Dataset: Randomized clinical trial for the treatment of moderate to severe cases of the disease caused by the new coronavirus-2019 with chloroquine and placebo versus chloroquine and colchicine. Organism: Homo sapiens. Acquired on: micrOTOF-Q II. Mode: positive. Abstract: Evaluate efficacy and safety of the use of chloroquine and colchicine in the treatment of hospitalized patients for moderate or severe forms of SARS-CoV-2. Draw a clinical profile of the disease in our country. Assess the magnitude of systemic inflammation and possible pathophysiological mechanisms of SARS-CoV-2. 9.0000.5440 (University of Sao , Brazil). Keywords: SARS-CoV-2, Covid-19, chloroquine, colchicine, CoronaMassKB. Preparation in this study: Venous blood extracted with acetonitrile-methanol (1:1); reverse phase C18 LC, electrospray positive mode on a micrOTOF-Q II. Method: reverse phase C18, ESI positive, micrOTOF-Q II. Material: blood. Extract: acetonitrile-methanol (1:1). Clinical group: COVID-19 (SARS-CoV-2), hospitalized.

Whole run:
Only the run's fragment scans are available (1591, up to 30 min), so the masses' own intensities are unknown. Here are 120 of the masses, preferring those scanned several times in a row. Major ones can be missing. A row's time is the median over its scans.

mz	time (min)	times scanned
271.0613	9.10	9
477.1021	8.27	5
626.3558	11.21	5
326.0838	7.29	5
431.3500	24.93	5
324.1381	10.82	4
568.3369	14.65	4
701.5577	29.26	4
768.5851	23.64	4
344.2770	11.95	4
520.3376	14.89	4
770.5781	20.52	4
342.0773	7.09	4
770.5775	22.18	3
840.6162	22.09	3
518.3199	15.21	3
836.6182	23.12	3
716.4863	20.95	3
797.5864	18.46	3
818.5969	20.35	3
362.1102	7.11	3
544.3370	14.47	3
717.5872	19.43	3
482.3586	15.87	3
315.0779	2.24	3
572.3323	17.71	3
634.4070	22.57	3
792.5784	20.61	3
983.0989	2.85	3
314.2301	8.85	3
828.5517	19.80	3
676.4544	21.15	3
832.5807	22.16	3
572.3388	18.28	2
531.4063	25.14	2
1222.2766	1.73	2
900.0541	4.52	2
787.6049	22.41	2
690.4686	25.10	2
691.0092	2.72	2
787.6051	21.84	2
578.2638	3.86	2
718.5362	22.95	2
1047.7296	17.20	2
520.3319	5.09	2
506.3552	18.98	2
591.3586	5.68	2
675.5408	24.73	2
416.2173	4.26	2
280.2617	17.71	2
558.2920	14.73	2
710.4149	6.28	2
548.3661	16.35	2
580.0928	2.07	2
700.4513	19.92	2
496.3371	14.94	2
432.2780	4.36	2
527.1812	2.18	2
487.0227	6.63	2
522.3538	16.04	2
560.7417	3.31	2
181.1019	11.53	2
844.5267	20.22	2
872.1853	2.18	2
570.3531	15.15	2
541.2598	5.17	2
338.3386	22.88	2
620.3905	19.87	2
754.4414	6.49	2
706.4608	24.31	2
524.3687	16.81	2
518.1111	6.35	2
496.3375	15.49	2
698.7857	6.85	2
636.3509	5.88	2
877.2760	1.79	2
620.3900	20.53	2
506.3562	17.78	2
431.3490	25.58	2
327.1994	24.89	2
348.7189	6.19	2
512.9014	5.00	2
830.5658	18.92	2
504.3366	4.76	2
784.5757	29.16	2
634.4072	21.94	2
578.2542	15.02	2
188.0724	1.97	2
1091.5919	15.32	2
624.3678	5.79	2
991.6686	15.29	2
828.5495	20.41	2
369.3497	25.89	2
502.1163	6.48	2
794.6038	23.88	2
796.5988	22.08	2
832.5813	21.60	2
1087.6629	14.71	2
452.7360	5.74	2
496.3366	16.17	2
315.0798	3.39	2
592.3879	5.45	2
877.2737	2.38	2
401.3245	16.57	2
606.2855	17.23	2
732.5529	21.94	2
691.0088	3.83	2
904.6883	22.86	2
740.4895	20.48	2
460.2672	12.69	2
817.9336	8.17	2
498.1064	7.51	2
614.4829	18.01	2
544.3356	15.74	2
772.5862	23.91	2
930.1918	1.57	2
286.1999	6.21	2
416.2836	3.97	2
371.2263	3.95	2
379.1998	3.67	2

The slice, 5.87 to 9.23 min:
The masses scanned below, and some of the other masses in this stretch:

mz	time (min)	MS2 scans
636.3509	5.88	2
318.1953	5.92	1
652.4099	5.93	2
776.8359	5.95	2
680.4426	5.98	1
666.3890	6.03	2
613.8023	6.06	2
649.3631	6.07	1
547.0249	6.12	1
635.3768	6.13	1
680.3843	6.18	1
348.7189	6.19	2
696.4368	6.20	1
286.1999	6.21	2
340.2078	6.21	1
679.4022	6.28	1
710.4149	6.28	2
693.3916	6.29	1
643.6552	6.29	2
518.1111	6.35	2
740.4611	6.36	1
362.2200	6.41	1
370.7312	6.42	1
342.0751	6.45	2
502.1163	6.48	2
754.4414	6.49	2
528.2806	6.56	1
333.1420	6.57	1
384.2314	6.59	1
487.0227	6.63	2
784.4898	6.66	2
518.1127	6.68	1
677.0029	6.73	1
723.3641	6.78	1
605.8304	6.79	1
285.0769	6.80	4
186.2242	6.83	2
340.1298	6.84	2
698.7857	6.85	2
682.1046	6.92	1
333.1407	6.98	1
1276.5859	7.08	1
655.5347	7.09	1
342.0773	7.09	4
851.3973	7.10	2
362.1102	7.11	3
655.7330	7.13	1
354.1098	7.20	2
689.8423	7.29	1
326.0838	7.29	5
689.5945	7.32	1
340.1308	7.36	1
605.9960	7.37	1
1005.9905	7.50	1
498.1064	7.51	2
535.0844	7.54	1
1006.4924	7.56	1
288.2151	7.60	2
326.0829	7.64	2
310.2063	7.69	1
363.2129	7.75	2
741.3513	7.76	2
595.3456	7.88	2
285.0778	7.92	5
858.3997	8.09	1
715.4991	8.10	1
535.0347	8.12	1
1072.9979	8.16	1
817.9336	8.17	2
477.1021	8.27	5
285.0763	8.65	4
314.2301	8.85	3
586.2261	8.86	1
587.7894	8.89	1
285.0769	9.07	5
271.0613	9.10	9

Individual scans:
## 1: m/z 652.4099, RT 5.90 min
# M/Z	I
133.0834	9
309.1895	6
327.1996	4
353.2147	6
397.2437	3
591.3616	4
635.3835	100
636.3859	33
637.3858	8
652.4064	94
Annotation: [M+NH4]+ of C28H58O15, probably HO-PEG14-OH, OCCOCCOCCOCCOCCOCCOCCOCCOCCOCCOCCOCCOCCOCCO. Estimated probability 0.78. Likely class: Organooxygen compounds.
Fragment ions:
- 309.1895 = C14H29O7+ (piece *CCOCCOCCOCCOCCOCCOCCO)
- 353.2147 = C16H33O8+ (piece *CCOCCOCCOCCOCCOCCOCCOCCO)
- 591.3616 = C26H55O14+ (piece *OCCOCCOCCOCCOCCOCCOCCOCCOCCOCCOCCOCCOCCO)
- 635.3835 = C28H59O15+ loss of NH3
- 652.4064 = C28H62NO15+ (precursor)
Candidates for C28H58O15 [M+NH4]+, with the chance of each:
- HO-PEG14-OH, OCCOCCOCCOCCOCCOCCOCCOCCOCCOCCOCCOCCOCCOCCO: 78%
- none of these: 22%

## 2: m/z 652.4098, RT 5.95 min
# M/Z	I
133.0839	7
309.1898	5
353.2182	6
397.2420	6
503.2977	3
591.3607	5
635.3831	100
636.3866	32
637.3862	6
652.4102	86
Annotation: [M+NH4]+ of C28H58O15, probably HO-PEG14-OH, OCCOCCOCCOCCOCCOCCOCCOCCOCCOCCOCCOCCOCCOCCO. Estimated probability 0.78. Likely class: Organooxygen compounds.
Fragment ions:
- 133.0839 = C6H13O3+ (piece *CCOCCOCCO)
- 309.1898 = C14H29O7+ (piece *CCOCCOCCOCCOCCOCCOCCO)
- 591.3607 = C26H55O14+ (piece *OCCOCCOCCOCCOCCOCCOCCOCCOCCOCCOCCOCCOCCO)
- 635.3831 = C28H59O15+ loss of NH3
- 652.4102 = C28H62NO15+ (precursor)
Candidates for C28H58O15 [M+NH4]+, with the chance of each:
- HO-PEG14-OH, OCCOCCOCCOCCOCCOCCOCCOCCOCCOCCOCCOCCOCCOCCO: 78%
- none of these: 22%

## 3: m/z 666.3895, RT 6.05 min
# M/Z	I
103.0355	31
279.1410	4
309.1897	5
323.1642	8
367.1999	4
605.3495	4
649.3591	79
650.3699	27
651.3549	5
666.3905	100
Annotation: Tentative composition C28H60NO16+. Estimated probability 0.53.
Fragment ions:
- 279.1410 = C12H23O7+
- 309.1897 = C14H29O7+
- 323.1642 = C21H23O3+
- 649.3591 = C28H57O16+ loss of NH3
- 666.3905 = C28H60NO16+ (precursor)

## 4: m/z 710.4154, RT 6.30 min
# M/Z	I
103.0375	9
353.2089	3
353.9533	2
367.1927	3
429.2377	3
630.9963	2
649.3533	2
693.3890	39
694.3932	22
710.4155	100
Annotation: Losses from the precursor: NH3 to 693.3890. Small ions: 103.0375 C4H7O3+. Candidate ion formulas, none certain: C43H56N3O6+ 0.23; C34H64NO12S+ 0.10. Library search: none.

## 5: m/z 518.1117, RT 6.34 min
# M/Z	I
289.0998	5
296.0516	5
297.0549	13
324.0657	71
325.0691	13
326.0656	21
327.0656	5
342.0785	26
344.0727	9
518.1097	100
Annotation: Tentatively 1-hydroxymidazolam beta-glucuronide, O=C(O)C1OC(OCc2ncc3n2-c2ccc(Cl)cc2C(c2ccccc2F)=NC3)C(O)C(O)C1O or a related isomer (C24H21ClFN3O7, [M+H]+). Estimated probability 0.65.

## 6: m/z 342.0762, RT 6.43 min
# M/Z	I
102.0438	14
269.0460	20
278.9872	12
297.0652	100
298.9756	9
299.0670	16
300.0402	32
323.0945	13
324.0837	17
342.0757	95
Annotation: Ion C18H14ClFN3O+, likely [M+H]+ of C18H13ClFN3O; structure open. A better scan would help confirm this. Estimated probability 0.82.
Fragment ions:
- 269.0460 = C15H10ClN2O+ loss of C3H4FN
- 342.0757 = C18H14ClFN3O+ (precursor)
Candidates for C18H13ClFN3O [M+H]+, with the chance of each:
- alpha-Hydroxymidazolam, OCc1ncc2n1-c1ccc(Cl)cc1C(c1ccccc1F)=NC2: 20%
- 4-hydroxymidazolam, Cc1ncc2n1-c1ccc(Cl)cc1C(c1ccccc1F)=NC2O: 17%
- none of these: 63%

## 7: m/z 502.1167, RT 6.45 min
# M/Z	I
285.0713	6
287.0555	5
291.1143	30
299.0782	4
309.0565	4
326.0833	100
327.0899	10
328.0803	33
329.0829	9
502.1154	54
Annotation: [M+H]+ of C24H21ClFN3O6; best candidate, uncertain: Cc1n2c(c[n+]1C1OC(C(=O)[O-])C(O)C(O)C1O)CN=C(c1ccccc1F)c1cc(Cl)ccc1-2. Estimated probability 0.64. Likely class: Benzodiazepines.
Fragment ions:
- 326.0833 = C18H14ClFN3+
- 502.1154 = C24H22ClFN3O6+ (precursor)
Candidates for C24H21ClFN3O6 [M+H]+, with the chance of each:
- Cc1n2c(c[n+]1C1OC(C(=O)[O-])C(O)C(O)C1O)CN=C(c1ccccc1F)c1cc(Cl)ccc1-2: 64%
- none of these: 36%

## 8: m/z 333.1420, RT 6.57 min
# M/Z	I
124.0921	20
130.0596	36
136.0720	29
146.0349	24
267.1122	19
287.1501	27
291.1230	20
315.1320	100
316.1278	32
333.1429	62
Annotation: Losses from the precursor: H2O to 315.1320. Formula: undetermined. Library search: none.

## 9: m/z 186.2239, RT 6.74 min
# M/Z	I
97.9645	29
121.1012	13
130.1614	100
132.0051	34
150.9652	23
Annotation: Losses from the precursor: C4H8 to 130.1614. Formula: undetermined. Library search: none.

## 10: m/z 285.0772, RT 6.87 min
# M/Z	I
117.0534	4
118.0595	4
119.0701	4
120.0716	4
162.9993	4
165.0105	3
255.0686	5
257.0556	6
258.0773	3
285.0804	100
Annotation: Losses from the precursor: CH2O to 255.0686. Small ions: 117.0534 C5H9O3+. Formula: undetermined. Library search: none.

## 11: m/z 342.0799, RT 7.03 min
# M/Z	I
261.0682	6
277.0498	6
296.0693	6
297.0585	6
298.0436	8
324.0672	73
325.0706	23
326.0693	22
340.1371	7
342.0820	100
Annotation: Ion C18H14ClFN3O+, likely [M+H]+ of C18H13ClFN3O; structure open. Estimated probability 0.81. Likely class: Benzodiazepines.
Fragment ions:
- 277.0498 = C17H10ClN2+ loss of CH4FNO
- 297.0585 = C17H11ClFN2+ loss of CH3NO
- 298.0436 = C17H10ClFNO+ loss of CH4N2
- 324.0672 = C18H12ClFN3+ loss of H2O
- 342.0820 = C18H14ClFN3O+ (precursor)

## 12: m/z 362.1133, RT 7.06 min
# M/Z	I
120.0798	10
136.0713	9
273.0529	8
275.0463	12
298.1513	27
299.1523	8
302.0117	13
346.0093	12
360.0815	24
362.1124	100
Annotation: Formula: undetermined. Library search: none.

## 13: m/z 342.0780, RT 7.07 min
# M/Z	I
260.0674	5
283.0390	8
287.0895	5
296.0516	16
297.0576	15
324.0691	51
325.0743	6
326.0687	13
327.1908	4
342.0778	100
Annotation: [M+H]+ of C18H13ClFN3O; best candidate, uncertain: alpha-Hydroxymidazolam, OCc1ncc2n1-c1ccc(Cl)cc1C(c1ccccc1F)=NC2. Estimated probability 0.63.
Fragment ions:
- 297.0576 = C17H11ClFN2+ loss of CH3NO
- 324.0691 = C18H12ClFN3+ loss of H2O
- 342.0778 = C18H14ClFN3O+ (precursor)
Candidates for C18H13ClFN3O [M+H]+, with the chance of each:
- alpha-Hydroxymidazolam, OCc1ncc2n1-c1ccc(Cl)cc1C(c1ccccc1F)=NC2: 63%
- 4-hydroxymidazolam, Cc1ncc2n1-c1ccc(Cl)cc1C(c1ccccc1F)=NC2O: 12%
- none of these: 25%

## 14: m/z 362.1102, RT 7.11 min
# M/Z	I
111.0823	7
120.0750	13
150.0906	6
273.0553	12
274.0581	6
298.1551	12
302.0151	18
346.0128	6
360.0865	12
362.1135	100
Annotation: Formula: undetermined. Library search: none.

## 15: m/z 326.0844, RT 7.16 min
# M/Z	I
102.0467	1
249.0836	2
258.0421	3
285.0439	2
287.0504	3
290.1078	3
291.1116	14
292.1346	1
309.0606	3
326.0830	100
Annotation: Composition C18H14ClFN3+; not identified further.

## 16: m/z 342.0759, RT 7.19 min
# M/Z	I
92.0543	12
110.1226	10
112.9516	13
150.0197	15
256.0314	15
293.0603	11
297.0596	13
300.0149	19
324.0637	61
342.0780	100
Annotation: Tentative composition C18H14ClFN3O+. A better scan would help confirm this.

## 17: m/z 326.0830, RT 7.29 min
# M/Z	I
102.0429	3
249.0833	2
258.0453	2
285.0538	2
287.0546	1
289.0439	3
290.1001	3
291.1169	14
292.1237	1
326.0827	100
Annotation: [M+H]+ of C18H13ClFN3; best candidate, uncertain: Midazolam, Cc1ncc2n1-c1ccc(Cl)cc1C(c1ccccc1F)=NC2. Estimated probability 0.61.
Fragment ions:
- 249.0833 = C16H10FN2+ loss of C2H4ClN
- 258.0453 = C15H10ClFN+ loss of C3H4N2
- 326.0827 = C18H14ClFN3+ (precursor)
Candidates for C18H13ClFN3 [M+H]+, with the chance of each:
- Midazolam, Cc1ncc2n1-c1ccc(Cl)cc1C(c1ccccc1F)=NC2: 61%
- Cc1cc2n(n1)-c1ccc(Cl)cc1C(c1ccccc1F)=NC2 (in silico): 4%
- none of these: 35%

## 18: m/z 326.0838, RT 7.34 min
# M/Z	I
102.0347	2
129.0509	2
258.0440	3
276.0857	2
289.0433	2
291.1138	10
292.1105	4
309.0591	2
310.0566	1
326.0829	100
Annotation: [M+H]+ of C18H13ClFN3; best candidate, uncertain: Midazolam, Cc1ncc2n1-c1ccc(Cl)cc1C(c1ccccc1F)=NC2.

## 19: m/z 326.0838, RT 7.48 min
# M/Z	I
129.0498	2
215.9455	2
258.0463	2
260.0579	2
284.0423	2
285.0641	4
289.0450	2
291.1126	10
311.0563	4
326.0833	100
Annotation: [M+H]+ of C18H13ClFN3; best candidate, uncertain: Midazolam, Cc1ncc2n1-c1ccc(Cl)cc1C(c1ccccc1F)=NC2.

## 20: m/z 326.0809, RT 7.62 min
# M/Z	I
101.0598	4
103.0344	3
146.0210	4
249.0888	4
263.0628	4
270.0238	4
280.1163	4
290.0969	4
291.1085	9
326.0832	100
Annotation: Composition C18H14ClFN3+; not identified further. A better scan would help confirm this.

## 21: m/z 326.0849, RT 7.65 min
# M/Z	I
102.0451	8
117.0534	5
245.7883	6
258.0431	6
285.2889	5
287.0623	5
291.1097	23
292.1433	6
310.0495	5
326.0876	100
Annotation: Composition C18H14ClFN3+; not identified further.

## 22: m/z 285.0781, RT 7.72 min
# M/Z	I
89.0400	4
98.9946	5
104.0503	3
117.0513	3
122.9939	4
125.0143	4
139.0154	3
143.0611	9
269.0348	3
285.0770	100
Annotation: Ion C16H14ClN2O+, likely [M+H]+ of C16H13ClN2O; structure open.

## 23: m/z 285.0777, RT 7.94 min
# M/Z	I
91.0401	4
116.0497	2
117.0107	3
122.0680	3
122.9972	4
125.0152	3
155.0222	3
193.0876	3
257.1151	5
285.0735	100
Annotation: Small ions: 116.0497 C8H6N+. Formula: undetermined. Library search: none.

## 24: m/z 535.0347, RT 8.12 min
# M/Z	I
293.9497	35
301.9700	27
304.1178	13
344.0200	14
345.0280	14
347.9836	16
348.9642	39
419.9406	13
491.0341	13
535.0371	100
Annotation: Candidate ion formulas, none certain: C14H21N2O16P2+ 0.09. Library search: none.

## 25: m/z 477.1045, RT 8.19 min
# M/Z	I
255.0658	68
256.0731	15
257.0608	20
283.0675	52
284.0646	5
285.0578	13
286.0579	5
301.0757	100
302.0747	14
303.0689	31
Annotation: Likely CN1C(=O)C(OC2OC(C(=O)O)C(O)C(O)C2O)N=C(c2ccccc2)c2cc(Cl)ccc21 or a close isomer (C22H21ClN2O8, [M+H]+). Estimated probability 0.71.
Fragment ions:
- 285.0578 = C12H13O8+
- 303.0689 = C19H12ClN2+

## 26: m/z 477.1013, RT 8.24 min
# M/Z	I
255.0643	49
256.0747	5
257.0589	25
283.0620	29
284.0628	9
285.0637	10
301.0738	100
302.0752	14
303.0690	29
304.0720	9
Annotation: Likely CN1C(=O)C(OC2OC(C(=O)O)C(O)C(O)C2O)N=C(c2ccccc2)c2cc(Cl)ccc21 or a close isomer (C22H21ClN2O8, [M+H]+). Estimated probability 0.70. Likely class: Organooxygen compounds.
Fragment ions:
- 285.0637 = C12H14ClN2O4+
- 301.0738 = C16H14ClN2O2+
- 303.0690 = C19H12ClN2+

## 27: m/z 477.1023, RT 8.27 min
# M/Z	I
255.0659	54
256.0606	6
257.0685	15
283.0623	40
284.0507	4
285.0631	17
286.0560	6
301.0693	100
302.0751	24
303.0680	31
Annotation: Tentatively CN1C(=O)C(OC2OC(C(=O)O)C(O)C(O)C2O)N=C(c2ccccc2)c2cc(Cl)ccc21 or a related isomer (C22H21ClN2O8, [M+H]+). Estimated probability 0.69. Likely class: Organooxygen compounds.
Fragment ions:
- 256.0606 = C14H10NO4+
- 283.0623 = C16H12ClN2O+
- 284.0507 = C9H15ClNO7+
- 285.0631 = C12H14ClN2O4+
- 286.0560 = C11H12NO8+
- 303.0680 = C19H12ClN2+

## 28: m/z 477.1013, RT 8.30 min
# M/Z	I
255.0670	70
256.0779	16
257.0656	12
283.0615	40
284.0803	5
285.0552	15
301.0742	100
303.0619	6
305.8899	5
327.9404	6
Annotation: Tentatively CN1C(=O)C(OC2OC(C(=O)O)C(O)C(O)C2O)N=C(c2ccccc2)c2cc(Cl)ccc21 or a related isomer (C22H21ClN2O8, [M+H]+). Estimated probability 0.51.
Fragment ions:
- 255.0670 = C15H12ClN2+
- 301.0742 = C16H14ClN2O2+

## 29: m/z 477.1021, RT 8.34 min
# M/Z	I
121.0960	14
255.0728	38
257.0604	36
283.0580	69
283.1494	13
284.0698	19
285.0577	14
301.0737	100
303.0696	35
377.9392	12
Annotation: Ion C22H22ClN2O8+, likely [M+H]+ of C22H21ClN2O8; structure open. Estimated probability 0.74.
Fragment ions:
- 121.0960 = C4H13N2O2+
- 285.0577 = C12H13O8+
- 301.0737 = C16H14ClN2O2+
- 303.0696 = C19H12ClN2+
Candidates for C22H21ClN2O8 [M+H]+, with the chance of each:
- CN1C(=O)C(OC2OC(C(=O)O)C(O)C(O)C2O)N=C(c2ccccc2)c2cc(Cl)ccc21: 45%
- none of these: 55%

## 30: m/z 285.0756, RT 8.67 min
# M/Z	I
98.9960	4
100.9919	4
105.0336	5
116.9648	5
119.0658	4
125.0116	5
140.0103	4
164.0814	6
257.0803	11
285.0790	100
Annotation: Losses from the precursor: CO to 257.0803. Formula: undetermined. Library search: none.

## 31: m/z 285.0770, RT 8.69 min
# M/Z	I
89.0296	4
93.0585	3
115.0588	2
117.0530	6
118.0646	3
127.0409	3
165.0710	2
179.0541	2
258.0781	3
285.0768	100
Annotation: Tentative composition C16H14ClN2O+.

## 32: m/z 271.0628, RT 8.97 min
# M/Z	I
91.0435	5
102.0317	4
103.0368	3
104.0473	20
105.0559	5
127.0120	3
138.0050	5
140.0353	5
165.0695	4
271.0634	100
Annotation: Tentative composition C15H12ClN2O+. A better scan would help confirm this.

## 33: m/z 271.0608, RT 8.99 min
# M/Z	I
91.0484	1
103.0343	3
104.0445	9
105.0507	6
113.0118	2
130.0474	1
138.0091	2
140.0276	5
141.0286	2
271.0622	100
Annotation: Tentative composition C15H12ClN2O+. A better scan would help confirm this.

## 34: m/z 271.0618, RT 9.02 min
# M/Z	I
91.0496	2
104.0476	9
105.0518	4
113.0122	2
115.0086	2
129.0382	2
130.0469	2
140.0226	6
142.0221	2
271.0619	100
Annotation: Tentatively Nordiazepam, OC1=Nc2ccc(Cl)cc2C(c2ccccc2)=NC1 or a related isomer (C15H11ClN2O, [M+H]+).

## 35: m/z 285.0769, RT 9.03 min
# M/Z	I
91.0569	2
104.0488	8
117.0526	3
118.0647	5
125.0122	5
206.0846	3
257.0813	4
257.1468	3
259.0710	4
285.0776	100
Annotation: Ion C16H14ClN2O+, likely [M+H]+ of C16H13ClN2O; structure open.

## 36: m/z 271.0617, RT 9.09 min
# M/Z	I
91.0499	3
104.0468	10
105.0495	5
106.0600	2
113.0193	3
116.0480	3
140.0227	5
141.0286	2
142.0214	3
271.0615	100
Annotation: Ion C15H12ClN2O+, likely [M+H]+ of C15H11ClN2O; structure open.

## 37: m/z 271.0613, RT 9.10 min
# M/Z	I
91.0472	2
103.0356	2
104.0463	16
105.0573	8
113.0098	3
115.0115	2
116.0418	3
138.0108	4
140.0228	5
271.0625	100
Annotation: Tentative composition C15H12ClN2O+. A better scan would help confirm this.

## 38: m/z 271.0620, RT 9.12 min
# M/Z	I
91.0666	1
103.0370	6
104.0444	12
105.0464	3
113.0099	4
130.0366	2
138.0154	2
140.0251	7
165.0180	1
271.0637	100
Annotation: Tentative composition C15H12ClN2O+. A better scan would help confirm this.

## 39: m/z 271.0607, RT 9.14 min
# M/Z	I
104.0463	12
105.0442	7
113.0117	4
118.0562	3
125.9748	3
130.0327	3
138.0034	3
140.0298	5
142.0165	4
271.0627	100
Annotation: Tentative composition C15H12ClN2O+. A better scan would help confirm this.

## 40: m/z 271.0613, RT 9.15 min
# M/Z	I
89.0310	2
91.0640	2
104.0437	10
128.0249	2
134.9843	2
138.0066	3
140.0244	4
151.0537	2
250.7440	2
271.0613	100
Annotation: Tentative composition C15H12ClN2O+. A better scan would help confirm this.

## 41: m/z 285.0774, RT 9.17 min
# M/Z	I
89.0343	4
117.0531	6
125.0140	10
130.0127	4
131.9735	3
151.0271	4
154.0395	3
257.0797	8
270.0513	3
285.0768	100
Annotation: Tentative composition C16H14ClN2O+. A better scan would help confirm this.

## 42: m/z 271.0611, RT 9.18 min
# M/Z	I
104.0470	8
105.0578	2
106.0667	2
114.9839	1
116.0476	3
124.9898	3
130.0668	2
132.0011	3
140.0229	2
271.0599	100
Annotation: Tentative composition C15H12ClN2O+. A better scan would help confirm this.

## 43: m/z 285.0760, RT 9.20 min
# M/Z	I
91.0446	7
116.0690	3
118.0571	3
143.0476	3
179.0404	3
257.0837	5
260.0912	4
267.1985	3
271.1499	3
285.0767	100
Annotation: Tentative composition C16H14ClN2O+. A better scan would help confirm this.

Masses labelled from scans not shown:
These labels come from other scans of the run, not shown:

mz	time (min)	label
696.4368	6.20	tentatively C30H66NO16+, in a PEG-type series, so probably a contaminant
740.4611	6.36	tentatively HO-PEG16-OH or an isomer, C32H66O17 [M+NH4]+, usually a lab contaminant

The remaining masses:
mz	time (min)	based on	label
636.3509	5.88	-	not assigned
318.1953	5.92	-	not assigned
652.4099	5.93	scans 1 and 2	likely HO-PEG14-OH, C28H58O15 [M+NH4]+, usually a lab contaminant
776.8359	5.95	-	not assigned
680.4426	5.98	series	probably an ethoxylated polymer, in a series with steps of C2H4O
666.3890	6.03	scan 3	tentatively C28H60NO16+
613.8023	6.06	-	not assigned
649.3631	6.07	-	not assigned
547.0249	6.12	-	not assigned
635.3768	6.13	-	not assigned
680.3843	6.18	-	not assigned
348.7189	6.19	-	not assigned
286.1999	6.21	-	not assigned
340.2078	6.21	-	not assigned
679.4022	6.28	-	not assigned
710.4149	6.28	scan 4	not assigned
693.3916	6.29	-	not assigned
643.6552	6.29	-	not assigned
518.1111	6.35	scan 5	tentatively 1-hydroxymidazolam beta-glucuronide or an isomer, C24H21ClFN3O7 [M+H]+
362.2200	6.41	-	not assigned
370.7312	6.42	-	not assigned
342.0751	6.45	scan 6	probably C18H13ClFN3O [M+H]+
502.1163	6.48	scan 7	tentatively Cc1n2c(c[n+]1C1OC(C(=O)[O-])C(O)C(O)C1O)CN=C(c1ccccc1F)c1cc(Cl)ccc1-2, C24H21ClFN3O6 [M+H]+
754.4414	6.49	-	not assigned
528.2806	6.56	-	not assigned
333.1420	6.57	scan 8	not assigned
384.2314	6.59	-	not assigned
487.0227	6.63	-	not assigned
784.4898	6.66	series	probably an ethoxylated polymer, in a series with steps of C2H4O
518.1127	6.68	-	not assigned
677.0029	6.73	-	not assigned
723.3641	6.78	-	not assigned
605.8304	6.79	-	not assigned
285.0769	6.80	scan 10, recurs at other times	not assigned (perhaps background, or a peak's tail)
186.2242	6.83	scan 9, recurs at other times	not assigned (perhaps background, or a peak's tail)
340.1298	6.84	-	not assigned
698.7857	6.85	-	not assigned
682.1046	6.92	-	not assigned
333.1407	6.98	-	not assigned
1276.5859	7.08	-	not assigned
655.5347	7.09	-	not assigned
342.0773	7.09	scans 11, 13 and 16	tentatively alpha-Hydroxymidazolam, C18H13ClFN3O [M+H]+
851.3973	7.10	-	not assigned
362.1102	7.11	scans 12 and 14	not assigned
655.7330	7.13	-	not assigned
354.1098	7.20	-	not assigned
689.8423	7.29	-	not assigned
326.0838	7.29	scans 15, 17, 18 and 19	tentatively Midazolam, C18H13ClFN3 [M+H]+
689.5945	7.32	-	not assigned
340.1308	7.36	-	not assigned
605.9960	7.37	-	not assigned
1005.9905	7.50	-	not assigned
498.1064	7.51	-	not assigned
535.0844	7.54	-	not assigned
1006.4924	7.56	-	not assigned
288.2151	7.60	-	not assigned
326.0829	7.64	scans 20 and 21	probably C18H14ClFN3+
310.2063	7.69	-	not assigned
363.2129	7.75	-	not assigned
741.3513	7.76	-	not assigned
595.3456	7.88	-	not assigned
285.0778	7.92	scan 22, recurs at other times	probably C16H13ClN2O [M+H]+ (perhaps background, or a peak's tail)
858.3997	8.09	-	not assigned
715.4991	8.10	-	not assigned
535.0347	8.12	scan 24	not assigned
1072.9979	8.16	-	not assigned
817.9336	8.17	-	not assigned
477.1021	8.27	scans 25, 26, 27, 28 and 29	likely CN1C(=O)C(OC2OC(C(=O)O)C(O)C(O)C2O)N=C(c2ccccc2)c2cc(Cl)ccc21 or an isomer, C22H21ClN2O8 [M+H]+
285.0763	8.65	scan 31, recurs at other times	tentatively C16H14ClN2O+ (perhaps background, or a peak's tail)
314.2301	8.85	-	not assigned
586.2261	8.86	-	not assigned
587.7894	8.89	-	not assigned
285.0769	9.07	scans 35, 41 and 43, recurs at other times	probably C16H13ClN2O [M+H]+ (perhaps background, or a peak's tail)
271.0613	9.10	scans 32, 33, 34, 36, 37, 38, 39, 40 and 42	tentatively Nordiazepam or an isomer, C15H11ClN2O [M+H]+